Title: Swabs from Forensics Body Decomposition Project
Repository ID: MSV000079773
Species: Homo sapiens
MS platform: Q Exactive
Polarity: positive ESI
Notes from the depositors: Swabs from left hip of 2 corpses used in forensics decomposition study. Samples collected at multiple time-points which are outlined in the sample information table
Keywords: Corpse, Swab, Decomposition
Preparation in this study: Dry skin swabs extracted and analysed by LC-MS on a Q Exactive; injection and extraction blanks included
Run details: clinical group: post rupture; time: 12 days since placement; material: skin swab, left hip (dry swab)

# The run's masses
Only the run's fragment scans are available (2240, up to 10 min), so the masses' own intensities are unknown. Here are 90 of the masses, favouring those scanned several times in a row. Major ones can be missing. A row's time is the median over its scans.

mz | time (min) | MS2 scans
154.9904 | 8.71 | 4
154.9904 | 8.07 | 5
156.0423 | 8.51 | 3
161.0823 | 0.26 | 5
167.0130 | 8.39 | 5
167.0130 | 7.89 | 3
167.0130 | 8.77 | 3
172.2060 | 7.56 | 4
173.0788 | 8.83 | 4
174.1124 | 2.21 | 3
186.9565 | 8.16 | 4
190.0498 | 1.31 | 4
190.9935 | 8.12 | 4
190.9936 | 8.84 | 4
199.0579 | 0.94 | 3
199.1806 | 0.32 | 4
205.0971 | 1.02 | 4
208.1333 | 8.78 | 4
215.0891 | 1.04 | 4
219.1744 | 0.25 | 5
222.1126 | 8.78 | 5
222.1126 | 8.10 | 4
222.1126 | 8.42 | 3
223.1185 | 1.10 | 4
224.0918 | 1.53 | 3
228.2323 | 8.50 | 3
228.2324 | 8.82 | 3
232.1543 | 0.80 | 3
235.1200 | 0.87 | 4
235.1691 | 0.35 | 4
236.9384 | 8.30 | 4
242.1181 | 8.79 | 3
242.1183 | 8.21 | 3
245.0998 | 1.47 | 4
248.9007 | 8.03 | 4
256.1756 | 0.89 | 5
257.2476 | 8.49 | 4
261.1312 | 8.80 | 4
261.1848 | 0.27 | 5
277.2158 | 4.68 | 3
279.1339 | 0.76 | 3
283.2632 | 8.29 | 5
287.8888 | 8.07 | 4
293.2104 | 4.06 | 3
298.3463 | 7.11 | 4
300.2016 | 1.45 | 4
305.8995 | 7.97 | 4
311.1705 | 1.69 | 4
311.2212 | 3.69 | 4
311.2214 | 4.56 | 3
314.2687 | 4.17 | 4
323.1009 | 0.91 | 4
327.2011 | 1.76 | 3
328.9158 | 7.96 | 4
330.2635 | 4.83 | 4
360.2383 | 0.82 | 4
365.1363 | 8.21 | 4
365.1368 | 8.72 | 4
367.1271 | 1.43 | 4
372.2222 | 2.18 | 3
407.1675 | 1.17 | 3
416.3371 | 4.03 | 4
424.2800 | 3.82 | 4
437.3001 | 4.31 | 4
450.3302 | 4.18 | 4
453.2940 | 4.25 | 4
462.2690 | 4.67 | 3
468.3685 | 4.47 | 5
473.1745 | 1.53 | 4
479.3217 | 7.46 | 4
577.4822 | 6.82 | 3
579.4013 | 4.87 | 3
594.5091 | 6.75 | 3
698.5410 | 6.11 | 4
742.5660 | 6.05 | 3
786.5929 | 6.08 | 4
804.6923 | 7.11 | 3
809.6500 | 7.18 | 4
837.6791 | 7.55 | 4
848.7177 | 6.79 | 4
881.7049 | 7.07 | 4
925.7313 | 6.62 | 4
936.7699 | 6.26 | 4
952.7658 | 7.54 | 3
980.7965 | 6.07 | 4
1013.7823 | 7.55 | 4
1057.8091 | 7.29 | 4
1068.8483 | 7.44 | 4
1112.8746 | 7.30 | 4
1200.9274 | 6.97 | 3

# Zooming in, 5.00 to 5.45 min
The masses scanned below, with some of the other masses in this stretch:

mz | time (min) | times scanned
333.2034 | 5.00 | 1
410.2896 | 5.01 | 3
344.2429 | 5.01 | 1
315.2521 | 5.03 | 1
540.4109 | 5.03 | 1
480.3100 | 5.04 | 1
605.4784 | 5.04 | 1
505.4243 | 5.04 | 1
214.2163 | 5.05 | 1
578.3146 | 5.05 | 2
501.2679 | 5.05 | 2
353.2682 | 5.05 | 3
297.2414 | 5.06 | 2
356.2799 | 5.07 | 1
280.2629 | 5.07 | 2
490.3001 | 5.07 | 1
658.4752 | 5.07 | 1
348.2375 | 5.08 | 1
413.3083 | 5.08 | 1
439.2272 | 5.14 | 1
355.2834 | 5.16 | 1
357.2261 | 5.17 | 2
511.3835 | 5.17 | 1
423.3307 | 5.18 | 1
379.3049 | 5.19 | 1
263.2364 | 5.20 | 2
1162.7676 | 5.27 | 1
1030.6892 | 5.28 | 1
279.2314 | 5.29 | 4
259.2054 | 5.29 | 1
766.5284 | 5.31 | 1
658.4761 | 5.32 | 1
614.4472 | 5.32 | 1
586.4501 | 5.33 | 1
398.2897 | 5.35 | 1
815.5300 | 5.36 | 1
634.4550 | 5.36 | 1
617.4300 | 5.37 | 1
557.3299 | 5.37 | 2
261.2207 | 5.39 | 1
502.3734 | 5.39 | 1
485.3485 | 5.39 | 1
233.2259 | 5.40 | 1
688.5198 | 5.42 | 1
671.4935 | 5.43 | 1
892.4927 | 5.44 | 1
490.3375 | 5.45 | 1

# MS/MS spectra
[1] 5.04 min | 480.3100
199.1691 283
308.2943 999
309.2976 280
C23H47NO7P+; most likely C23H46NO7P as [M+H]+. No structure assigned. Likely class: Glycerophospholipids.
Annotated peaks:
- 308.2943 C20H38NO+
- 199.1691 C12H23O2+
Structure candidates for C23H46NO7P [M+H]+, most likely first:
- GP-NAE 18:1, CCCCCCCCC=CCCCCCCCC(=O)NCCOP(=O)(O)OCC(O)CO 0.49
- CCCCCCCCC=CCCCCCCCC(=O)C(CN)OP(=O)(O)OCC(O)CO 0.03
- not listed 0.48

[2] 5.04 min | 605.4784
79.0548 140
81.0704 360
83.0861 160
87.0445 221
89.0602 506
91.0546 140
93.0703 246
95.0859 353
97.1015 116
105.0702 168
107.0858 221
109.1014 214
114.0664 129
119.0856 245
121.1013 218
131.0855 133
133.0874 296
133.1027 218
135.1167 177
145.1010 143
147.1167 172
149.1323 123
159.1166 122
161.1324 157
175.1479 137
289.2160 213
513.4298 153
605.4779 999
Ion formula C37H65O6+; adduct and structure open.
Annotated peaks:
- 605.4779 precursor
- 513.4298 C34H57O3+ loss of C3H8O3
- 289.2160 C19H29O2+
- 175.1479 C13H19+
- 161.1324 C12H17+
- 159.1166 C12H15+
- 149.1323 C11H17+
- 147.1167 C11H15+
- 145.1010 C11H13+
- 135.1167 C10H15+
- 131.0855 C10H11+
- 121.1013 C9H13+
- 119.0856 C9H11+
- 109.1014 C8H13+
- 107.0858 C8H11+
- 105.0702 C8H9+
- 97.1015 C7H13+
- 95.0859 C7H11+
- 93.0703 C7H9+
- 91.0546 C7H7+
- 87.0445 C4H7O2+
- 83.0861 C6H11+
- 81.0704 C6H9+
- 79.0548 C6H7+

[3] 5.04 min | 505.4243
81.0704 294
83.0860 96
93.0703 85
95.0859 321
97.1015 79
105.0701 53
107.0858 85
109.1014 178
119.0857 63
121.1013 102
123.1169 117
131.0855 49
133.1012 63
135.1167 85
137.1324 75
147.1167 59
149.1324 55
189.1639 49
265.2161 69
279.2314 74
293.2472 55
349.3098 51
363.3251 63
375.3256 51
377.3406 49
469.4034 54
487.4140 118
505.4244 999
Ion formula C32H57O4+; adduct and structure open.
Annotated peaks:
- 505.4244 precursor
- 487.4140 C32H55O3+ loss of H2O
- 469.4034 C32H53O2+ loss of 2 H2O
- 377.3406 C25H45O2+
- 375.3256 C25H43O2+
- 363.3251 C24H43O2+
- 349.3098 C23H41O2+
- 293.2472 C19H33O2+
- 279.2314 C18H31O2+
- 265.2161 C17H29O2+
- 189.1639 C14H21+
- 149.1324 C11H17+
- 147.1167 C11H15+
- 137.1324 C10H17+
- 135.1167 C10H15+
- 131.0855 C10H11+
- 123.1169 C9H15+
- 121.1013 C9H13+
- 119.0857 C9H11+
- 109.1014 C8H13+
- 107.0858 C8H11+
- 105.0701 C8H9+
- 97.1015 C7H13+
- 95.0859 C7H11+
- 93.0703 C7H9+
- 83.0860 C6H11+
- 81.0704 C6H9+

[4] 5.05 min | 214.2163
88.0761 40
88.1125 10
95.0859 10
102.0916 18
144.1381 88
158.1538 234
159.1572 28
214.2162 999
C13H28NO+; most likely C13H27NO as [M+H]+. No structure assigned. Likely class: Fatty Acyls.
Annotated peaks:
- 214.2162 precursor
- 158.1538 C9H20NO+ loss of C4H8
- 144.1381 C8H18NO+ loss of C5H10
- 102.0916 C5H12NO+
- 95.0859 C7H11+
- 88.1125 C5H14N+
- 88.0761 C4H10NO+
Structure candidates for C13H27NO [M+H]+, most likely first:
- N-pentyloctanamide, CCCCCCCC(=O)NCCCCC 0.25
- N-butylnonanamide, CCCCCCCCC(=O)NCCCC 0.08
- CCCCCCCC(=O)NCC(C)CC (in silico) 0.04
- not listed 0.63

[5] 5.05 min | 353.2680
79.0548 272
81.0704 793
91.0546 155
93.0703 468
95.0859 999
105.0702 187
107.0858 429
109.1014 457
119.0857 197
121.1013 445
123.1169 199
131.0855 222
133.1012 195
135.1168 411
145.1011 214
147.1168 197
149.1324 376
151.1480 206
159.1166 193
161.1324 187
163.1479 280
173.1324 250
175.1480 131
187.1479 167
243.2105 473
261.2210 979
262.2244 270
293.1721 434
[M+H]+ of MG 18:3, C21H36O4.
Annotated peaks:
- 261.2210 C18H29O+ loss of C3H8O3
- 243.2105 C18H27+
- 187.1479 C14H19+
- 175.1480 C13H19+
- 173.1324 C13H17+
- 163.1479 C12H19+
- 161.1324 C12H17+
- 159.1166 C12H15+
- 151.1480 C11H19+
- 149.1324 C11H17+
- 147.1168 C11H15+
- 145.1011 C11H13+
- 135.1168 C10H15+
- 131.0855 C10H11+
- 123.1169 C9H15+
- 121.1013 C9H13+
- 119.0857 C9H11+
- 109.1014 C8H13+
- 107.0858 C8H11+
- 105.0702 C8H9+
- 95.0859 C7H11+
- 93.0703 C7H9+
- 91.0546 C7H7+
- 81.0704 C6H9+
- 79.0548 C6H7+

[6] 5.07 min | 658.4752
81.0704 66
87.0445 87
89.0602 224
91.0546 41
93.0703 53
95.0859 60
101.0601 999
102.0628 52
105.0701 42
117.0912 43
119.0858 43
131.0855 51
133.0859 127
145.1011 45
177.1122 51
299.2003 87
Small ions: 131.0855 C10H11+, 95.0859 C7H11+, 93.0703 C7H9+, 89.0602 C4H9O2+, 87.0445 C4H7O2+, 81.0704 C6H9+. Possible markers: 89.0602 (polyethylene glycol unit).

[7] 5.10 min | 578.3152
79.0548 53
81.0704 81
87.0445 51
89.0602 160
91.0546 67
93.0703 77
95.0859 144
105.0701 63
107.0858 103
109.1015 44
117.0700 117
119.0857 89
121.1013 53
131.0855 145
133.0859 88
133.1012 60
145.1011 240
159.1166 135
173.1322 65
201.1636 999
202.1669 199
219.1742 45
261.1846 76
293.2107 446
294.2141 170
Tentative composition C27H48NO12+.
Annotated peaks:
- 293.2107 C18H29O3+
- 261.1846 C17H25O2+
- 219.1742 C15H23O+
- 201.1636 C15H21+
- 173.1322 C13H17+
- 159.1166 C12H15+
- 145.1011 C11H13+
- 131.0855 C10H11+
- 121.1013 C9H13+
- 119.0857 C9H11+
- 117.0700 C9H9+
- 109.1015 C8H13+
- 107.0858 C8H11+
- 105.0701 C8H9+
- 95.0859 C7H11+
- 93.0703 C7H9+
- 91.0546 C7H7+
- 89.0602 C4H9O2+
- 87.0445 C4H7O2+
- 81.0704 C6H9+
- 79.0548 C6H7+

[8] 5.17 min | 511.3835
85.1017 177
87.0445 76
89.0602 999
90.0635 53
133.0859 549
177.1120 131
Tentative composition C26H55O9+.
Annotated peaks:
- 177.1120 C8H17O4+
- 89.0602 C4H9O2+
- 87.0445 C4H7O2+
- 85.1017 C6H13+
Structure candidates for C26H54O9 [M+H]+, most likely first:
- CCCCCCCCCCOCCOCCOCCOCCOCCOCCOCCOCCO 0.32
- CC(C)CCCCCCCOCCOCCOCCOCCOCCOCCOCCOCCO 0.03
- not listed 0.65

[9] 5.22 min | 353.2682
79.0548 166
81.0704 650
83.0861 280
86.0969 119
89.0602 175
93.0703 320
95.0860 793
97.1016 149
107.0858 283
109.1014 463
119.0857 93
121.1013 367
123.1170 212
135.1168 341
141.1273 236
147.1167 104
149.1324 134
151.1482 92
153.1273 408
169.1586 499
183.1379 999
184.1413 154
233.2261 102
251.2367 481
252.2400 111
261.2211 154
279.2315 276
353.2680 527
Small ions: 151.1482 C11H19+, 149.1324 C11H17+, 147.1167 C11H15+, 135.1168 C10H15+, 123.1170 C9H15+, 121.1013 C9H13+, 119.0857 C9H11+, 109.1014 C8H13+, 107.0858 C8H11+, 97.1016 C7H13+, 95.0860 C7H11+, 93.0703 C7H9+, 89.0602 C4H9O2+, 86.0969 C5H12N+, 83.0861 C6H11+, 81.0704 C6H9+, 79.0548 C6H7+. Possible markers: 89.0602 (polyethylene glycol unit).

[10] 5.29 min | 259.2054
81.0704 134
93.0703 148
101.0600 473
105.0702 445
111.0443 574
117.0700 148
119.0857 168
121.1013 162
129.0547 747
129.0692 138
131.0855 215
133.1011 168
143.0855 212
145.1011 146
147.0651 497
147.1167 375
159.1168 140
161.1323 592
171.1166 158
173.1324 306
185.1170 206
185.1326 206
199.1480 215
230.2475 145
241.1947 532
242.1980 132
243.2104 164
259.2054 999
Ion formula C18H27O+; adduct and structure open.
Annotated peaks:
- 259.2054 precursor
- 241.1947 C18H25+ loss of H2O
- 199.1480 C15H19+ loss of C3H8O
- 185.1326 C14H17+ loss of C4H10O
- 173.1324 C13H17+ loss of C5H10O
- 171.1166 C13H15+ loss of C5H12O
- 161.1323 C12H17+ loss of C6H10O
- 159.1168 C12H15+
- 147.1167 C11H15+
- 145.1011 C11H13+
- 143.0855 C11H11+
- 131.0855 C10H11+
- 129.0692 C10H9+
- 121.1013 C9H13+
- 119.0857 C9H11+
- 117.0700 C9H9+
- 105.0702 C8H9+
- 93.0703 C7H9+
- 81.0704 C6H9+

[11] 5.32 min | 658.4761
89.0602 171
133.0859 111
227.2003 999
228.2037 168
Tentatively CCCCCCCCCCCC(=O)OCCOCCOCCOCCOCCOCCOCCOCCOCCOCCO or a related isomer (C32H64O12, [M+NH4]+). Likely class: Fatty Acyls.
Annotated peaks:
- 227.2003 C14H27O2+
- 89.0602 C4H9O2+

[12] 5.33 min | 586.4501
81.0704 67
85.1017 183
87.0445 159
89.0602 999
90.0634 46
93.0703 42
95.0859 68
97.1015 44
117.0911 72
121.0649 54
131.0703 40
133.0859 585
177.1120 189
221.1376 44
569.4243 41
Tentatively CCCCCCCCCCCOCCOCCOCCOCCOCCOCCOCCOCCOCCO or a related isomer (C29H60O10, [M+NH4]+). Likely class: Organooxygen compounds.
Annotated peaks:
- 569.4243 C29H61O10+ loss of NH3
- 221.1376 C10H21O5+
- 177.1120 C8H17O4+
- 131.0703 C6H11O3+
- 121.0649 C8H9O+
- 117.0911 C6H13O2+
- 97.1015 C7H13+
- 95.0859 C7H11+
- 93.0703 C7H9+
- 89.0602 C4H9O2+
- 87.0445 C4H7O2+
- 85.1017 C6H13+
- 81.0704 C6H9+

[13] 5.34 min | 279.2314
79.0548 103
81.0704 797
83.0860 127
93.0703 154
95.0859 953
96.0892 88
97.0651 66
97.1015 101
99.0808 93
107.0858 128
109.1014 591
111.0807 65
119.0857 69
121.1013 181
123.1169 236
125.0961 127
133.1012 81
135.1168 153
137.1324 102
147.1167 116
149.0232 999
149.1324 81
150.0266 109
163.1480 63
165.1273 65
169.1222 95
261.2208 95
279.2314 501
Ion formula C18H31O2+; adduct and structure open. Likely class: Fatty Acyls.
Annotated peaks:
- 279.2314 precursor
- 261.2208 C18H29O+ loss of H2O
- 169.1222 C10H17O2+
- 165.1273 C11H17O+
- 163.1480 C12H19+
- 149.1324 C11H17+
- 147.1167 C11H15+
- 137.1324 C10H17+
- 135.1168 C10H15+
- 125.0961 C8H13O+
- 123.1169 C9H15+
- 121.1013 C9H13+
- 119.0857 C9H11+
- 111.0807 C7H11O+
- 109.1014 C8H13+
- 107.0858 C8H11+
- 99.0808 C6H11O+
- 97.1015 C7H13+
- 97.0651 C6H9O+
- 95.0859 C7H11+
- 93.0703 C7H9+
- 83.0860 C6H11+
- 81.0704 C6H9+
- 79.0548 C6H7+

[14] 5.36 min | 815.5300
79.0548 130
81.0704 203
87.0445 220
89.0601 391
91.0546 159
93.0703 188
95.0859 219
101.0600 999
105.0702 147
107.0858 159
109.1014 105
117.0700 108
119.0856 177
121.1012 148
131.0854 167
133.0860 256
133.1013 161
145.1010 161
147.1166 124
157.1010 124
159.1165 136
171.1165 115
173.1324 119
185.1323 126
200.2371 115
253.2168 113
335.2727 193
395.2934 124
Small ions: 173.1324 C13H17+, 171.1165 C13H15+, 159.1165 C12H15+, 157.1010 C12H13+, 147.1166 C11H15+, 145.1010 C11H13+, 131.0854 C10H11+, 121.1012 C9H13+, 119.0856 C9H11+, 117.0700 C9H9+, 109.1014 C8H13+, 107.0858 C8H11+, 105.0702 C8H9+, 95.0859 C7H11+, 93.0703 C7H9+, 91.0546 C7H7+, 89.0601 C4H9O2+, 87.0445 C4H7O2+, 81.0704 C6H9+, 79.0548 C6H7+. Possible markers: 91.0546 (benzyl or tropylium), 89.0601 (polyethylene glycol unit).

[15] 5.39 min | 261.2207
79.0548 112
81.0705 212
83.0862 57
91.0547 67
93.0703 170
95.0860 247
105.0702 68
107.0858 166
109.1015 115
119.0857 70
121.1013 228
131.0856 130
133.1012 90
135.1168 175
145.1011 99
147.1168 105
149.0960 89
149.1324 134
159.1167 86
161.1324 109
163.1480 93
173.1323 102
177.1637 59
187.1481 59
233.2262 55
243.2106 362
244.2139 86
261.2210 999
A weak lead: FA 18:3, C18H30O2, [M+H-H2O]+.
Annotated peaks:
- 261.2210 precursor
- 243.2106 C18H27+ loss of H2O
- 233.2262 C17H29+ loss of CO
- 187.1481 C14H19+ loss of C4H10O
- 177.1637 C13H21+ loss of C5H8O
- 173.1323 C13H17+ loss of C5H12O
- 163.1480 C12H19+ loss of C6H10O
- 161.1324 C12H17+
- 159.1167 C12H15+
- 149.1324 C11H17+
- 149.0960 C10H13O+
- 147.1168 C11H15+
- 145.1011 C11H13+
- 135.1168 C10H15+
- 131.0856 C10H11+
- 121.1013 C9H13+
- 119.0857 C9H11+
- 109.1015 C8H13+
- 107.0858 C8H11+
- 105.0702 C8H9+
- 95.0860 C7H11+
- 93.0703 C7H9+
- 91.0547 C7H7+
- 83.0862 C6H11+
- 81.0705 C6H9+
- 79.0548 C6H7+

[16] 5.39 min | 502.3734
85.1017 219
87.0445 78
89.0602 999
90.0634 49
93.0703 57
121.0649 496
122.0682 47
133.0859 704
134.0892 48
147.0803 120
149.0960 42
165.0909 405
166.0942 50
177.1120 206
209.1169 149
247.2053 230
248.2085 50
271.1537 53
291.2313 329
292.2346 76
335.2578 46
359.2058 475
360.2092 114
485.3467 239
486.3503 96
C27H52NO7+; most likely C27H48O7 as [M+NH4]+. No structure assigned. Likely class: Benzene and substituted derivatives.
Annotated peaks:
- 485.3467 C27H49O7+ loss of NH3
- 359.2058 C18H31O7+
- 271.1537 C14H23O5+
- 247.2053 C17H27O+
- 209.1169 C12H17O3+
- 165.0909 C10H13O2+
- 149.0960 C10H13O+
- 147.0803 C10H11O+
- 121.0649 C8H9O+
- 93.0703 C7H9+
- 87.0445 C4H7O2+
- 85.1017 C6H13+
Structure candidates for C27H48O7 [M+NH4]+, most likely first:
- CCCCCCC(C)(C)c1ccc(OCCOCCOCCOCCOCCOCCO)cc1 0.21
- CCCCCCCCCc1ccc(OCCOCCOCCOCCOCCOCCO)cc1 0.14
- not listed 0.65

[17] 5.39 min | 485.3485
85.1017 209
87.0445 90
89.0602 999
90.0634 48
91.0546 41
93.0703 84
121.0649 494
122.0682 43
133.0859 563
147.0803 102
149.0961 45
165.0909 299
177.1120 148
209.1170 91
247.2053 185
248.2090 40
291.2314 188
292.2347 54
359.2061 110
Comes out with scan 16, and together they fit one molecule, C27H48O7, as [M+NH4]+ there and [M+H]+ here. Tentatively CCCCCCCCCc1ccc(OCCOCCOCCOCCOCCOCCO)cc1 or a related isomer (C27H48O7, [M+H]+). Likely class: Benzene and substituted derivatives.
Annotated peaks:
- 359.2061 C18H31O7+
- 291.2314 C19H31O2+
- 247.2053 C17H27O+
- 209.1170 C12H17O3+
- 165.0909 C10H13O2+
- 149.0961 C10H13O+
- 147.0803 C10H11O+
- 121.0649 C8H9O+
- 93.0703 C7H9+
- 91.0546 C7H7+
- 87.0445 C4H7O2+
- 85.1017 C6H13+
Structure candidates for C27H48O7 [M+H]+, most likely first:
- CCCCCCCCCc1ccc(OCCOCCOCCOCCOCCOCCO)cc1 0.12
- CCCCCCC(C)(C)c1ccc(OCCOCCOCCOCCOCCOCCO)cc1 0.12
- not listed 0.76

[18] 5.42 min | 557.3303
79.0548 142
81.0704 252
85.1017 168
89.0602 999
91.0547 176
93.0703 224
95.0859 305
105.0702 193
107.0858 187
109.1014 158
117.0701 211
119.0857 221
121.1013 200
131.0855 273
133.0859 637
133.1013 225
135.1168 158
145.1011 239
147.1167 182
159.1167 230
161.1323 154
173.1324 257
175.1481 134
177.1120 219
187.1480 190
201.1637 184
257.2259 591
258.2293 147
Small ions: 173.1324 C13H17+, 161.1323 C12H17+, 159.1167 C12H15+, 147.1167 C11H15+, 145.1011 C11H13+, 135.1168 C10H15+, 131.0855 C10H11+, 121.1013 C9H13+, 119.0857 C9H11+, 117.0701 C9H9+, 109.1014 C8H13+, 107.0858 C8H11+, 105.0702 C8H9+, 95.0859 C7H11+, 93.0703 C7H9+, 91.0547 C7H7+, 89.0602 C4H9O2+, 85.1017 C6H13+, 81.0704 C6H9+, 79.0548 C6H7+. Possible markers: 91.0547 (benzyl or tropylium), 89.0602 (polyethylene glycol unit). Formula candidates: C29H49O10+ 0.35.

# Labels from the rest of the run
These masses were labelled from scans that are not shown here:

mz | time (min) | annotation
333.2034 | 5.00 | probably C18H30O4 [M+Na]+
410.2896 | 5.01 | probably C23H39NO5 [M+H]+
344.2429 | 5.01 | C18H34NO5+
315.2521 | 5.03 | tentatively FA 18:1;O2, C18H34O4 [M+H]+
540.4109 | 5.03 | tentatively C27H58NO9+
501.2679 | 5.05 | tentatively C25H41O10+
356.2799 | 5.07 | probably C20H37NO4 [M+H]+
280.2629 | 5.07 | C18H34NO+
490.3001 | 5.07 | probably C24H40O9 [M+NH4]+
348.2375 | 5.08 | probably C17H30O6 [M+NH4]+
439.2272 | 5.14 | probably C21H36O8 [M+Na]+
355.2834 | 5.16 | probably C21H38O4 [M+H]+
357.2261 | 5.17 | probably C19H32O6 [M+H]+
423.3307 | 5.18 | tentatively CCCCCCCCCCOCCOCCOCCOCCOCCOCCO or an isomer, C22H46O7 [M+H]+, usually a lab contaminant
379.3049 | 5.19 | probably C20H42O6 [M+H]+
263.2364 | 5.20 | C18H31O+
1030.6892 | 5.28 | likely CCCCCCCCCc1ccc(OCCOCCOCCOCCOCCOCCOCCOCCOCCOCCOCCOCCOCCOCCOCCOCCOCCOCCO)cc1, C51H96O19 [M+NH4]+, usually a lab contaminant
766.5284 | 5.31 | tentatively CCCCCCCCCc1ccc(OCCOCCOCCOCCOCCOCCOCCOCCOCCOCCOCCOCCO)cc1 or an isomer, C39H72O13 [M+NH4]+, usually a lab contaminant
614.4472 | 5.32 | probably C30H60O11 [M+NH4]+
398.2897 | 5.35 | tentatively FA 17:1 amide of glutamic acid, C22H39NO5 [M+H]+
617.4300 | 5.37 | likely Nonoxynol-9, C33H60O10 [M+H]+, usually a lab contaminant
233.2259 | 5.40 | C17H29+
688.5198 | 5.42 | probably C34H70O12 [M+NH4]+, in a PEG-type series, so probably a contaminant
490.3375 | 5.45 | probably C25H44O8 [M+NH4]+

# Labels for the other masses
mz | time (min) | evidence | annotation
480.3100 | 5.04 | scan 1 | probably C23H46NO7P [M+H]+
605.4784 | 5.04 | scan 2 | C37H65O6+
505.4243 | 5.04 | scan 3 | C32H57O4+
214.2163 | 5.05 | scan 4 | probably C13H27NO [M+H]+
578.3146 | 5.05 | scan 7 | tentatively C27H48NO12+
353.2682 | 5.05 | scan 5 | MG 18:3, C21H36O4 [M+H]+
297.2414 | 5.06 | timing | probably [M+H-H2O]+ of the molecule that gives 315.2521 (tentatively FA 18:1;O2)
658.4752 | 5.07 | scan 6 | not assigned
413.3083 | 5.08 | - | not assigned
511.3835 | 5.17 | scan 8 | tentatively C26H55O9+
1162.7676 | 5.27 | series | probably an ethoxylated polymer, in a series with steps of C2H4O
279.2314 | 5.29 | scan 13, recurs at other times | C18H31O2+ (perhaps background, or a peak's tail)
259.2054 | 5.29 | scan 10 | C18H27O+
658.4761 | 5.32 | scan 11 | tentatively CCCCCCCCCCCC(=O)OCCOCCOCCOCCOCCOCCOCCOCCOCCOCCO or an isomer, C32H64O12 [M+NH4]+, usually a lab contaminant
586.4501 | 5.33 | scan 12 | tentatively CCCCCCCCCCCOCCOCCOCCOCCOCCOCCOCCOCCOCCO or an isomer, C29H60O10 [M+NH4]+, usually a lab contaminant
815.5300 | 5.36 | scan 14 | not assigned
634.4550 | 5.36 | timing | probably [M+NH4]+ of the molecule that gives 617.4300 (likely Nonoxynol-9), usually a lab contaminant
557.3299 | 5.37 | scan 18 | not assigned
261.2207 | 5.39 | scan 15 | tentatively FA 18:3, C18H30O2 [M+H-H2O]+
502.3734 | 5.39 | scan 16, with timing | probably [M+NH4]+ of the molecule that gives 485.3485 (tentatively CCCCCCCCCc1ccc(OCCOCCOCCOCCOCCOCCO)cc1 or an isomer), usually a lab contaminant
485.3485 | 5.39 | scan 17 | tentatively CCCCCCCCCc1ccc(OCCOCCOCCOCCOCCOCCO)cc1 or an isomer, C27H48O7 [M+H]+, usually a lab contaminant
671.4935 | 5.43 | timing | probably [M+H]+ of the molecule that gives 688.5198 (C34H70O12), in a PEG-type series, so probably a contaminant
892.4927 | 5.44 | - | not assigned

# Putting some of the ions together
- At 5.03 min, 2 masses probably come from one molecule, tentatively FA 18:1;O2 (C18H34O4): 315.2521 [M+H]+ and 297.2414 [M+H-H2O]+.
- At 5.37 min, 2 masses probably come from one molecule, likely Nonoxynol-9 (C33H60O10), usually a lab contaminant: 617.4300 [M+H]+ and 634.4550 [M+NH4]+.
- At 5.39 min, 2 masses probably come from one molecule, tentatively CCCCCCCCCc1ccc(OCCOCCOCCOCCOCCOCCO)cc1 or an isomer (C27H48O7), usually a lab contaminant: 485.3485 [M+H]+ and 502.3734 [M+NH4]+.
- At 5.42 min, 2 masses probably come from one molecule, C34H70O12, in a PEG-type series, so probably a contaminant: 688.5198 [M+NH4]+ and 671.4935 [M+H]+.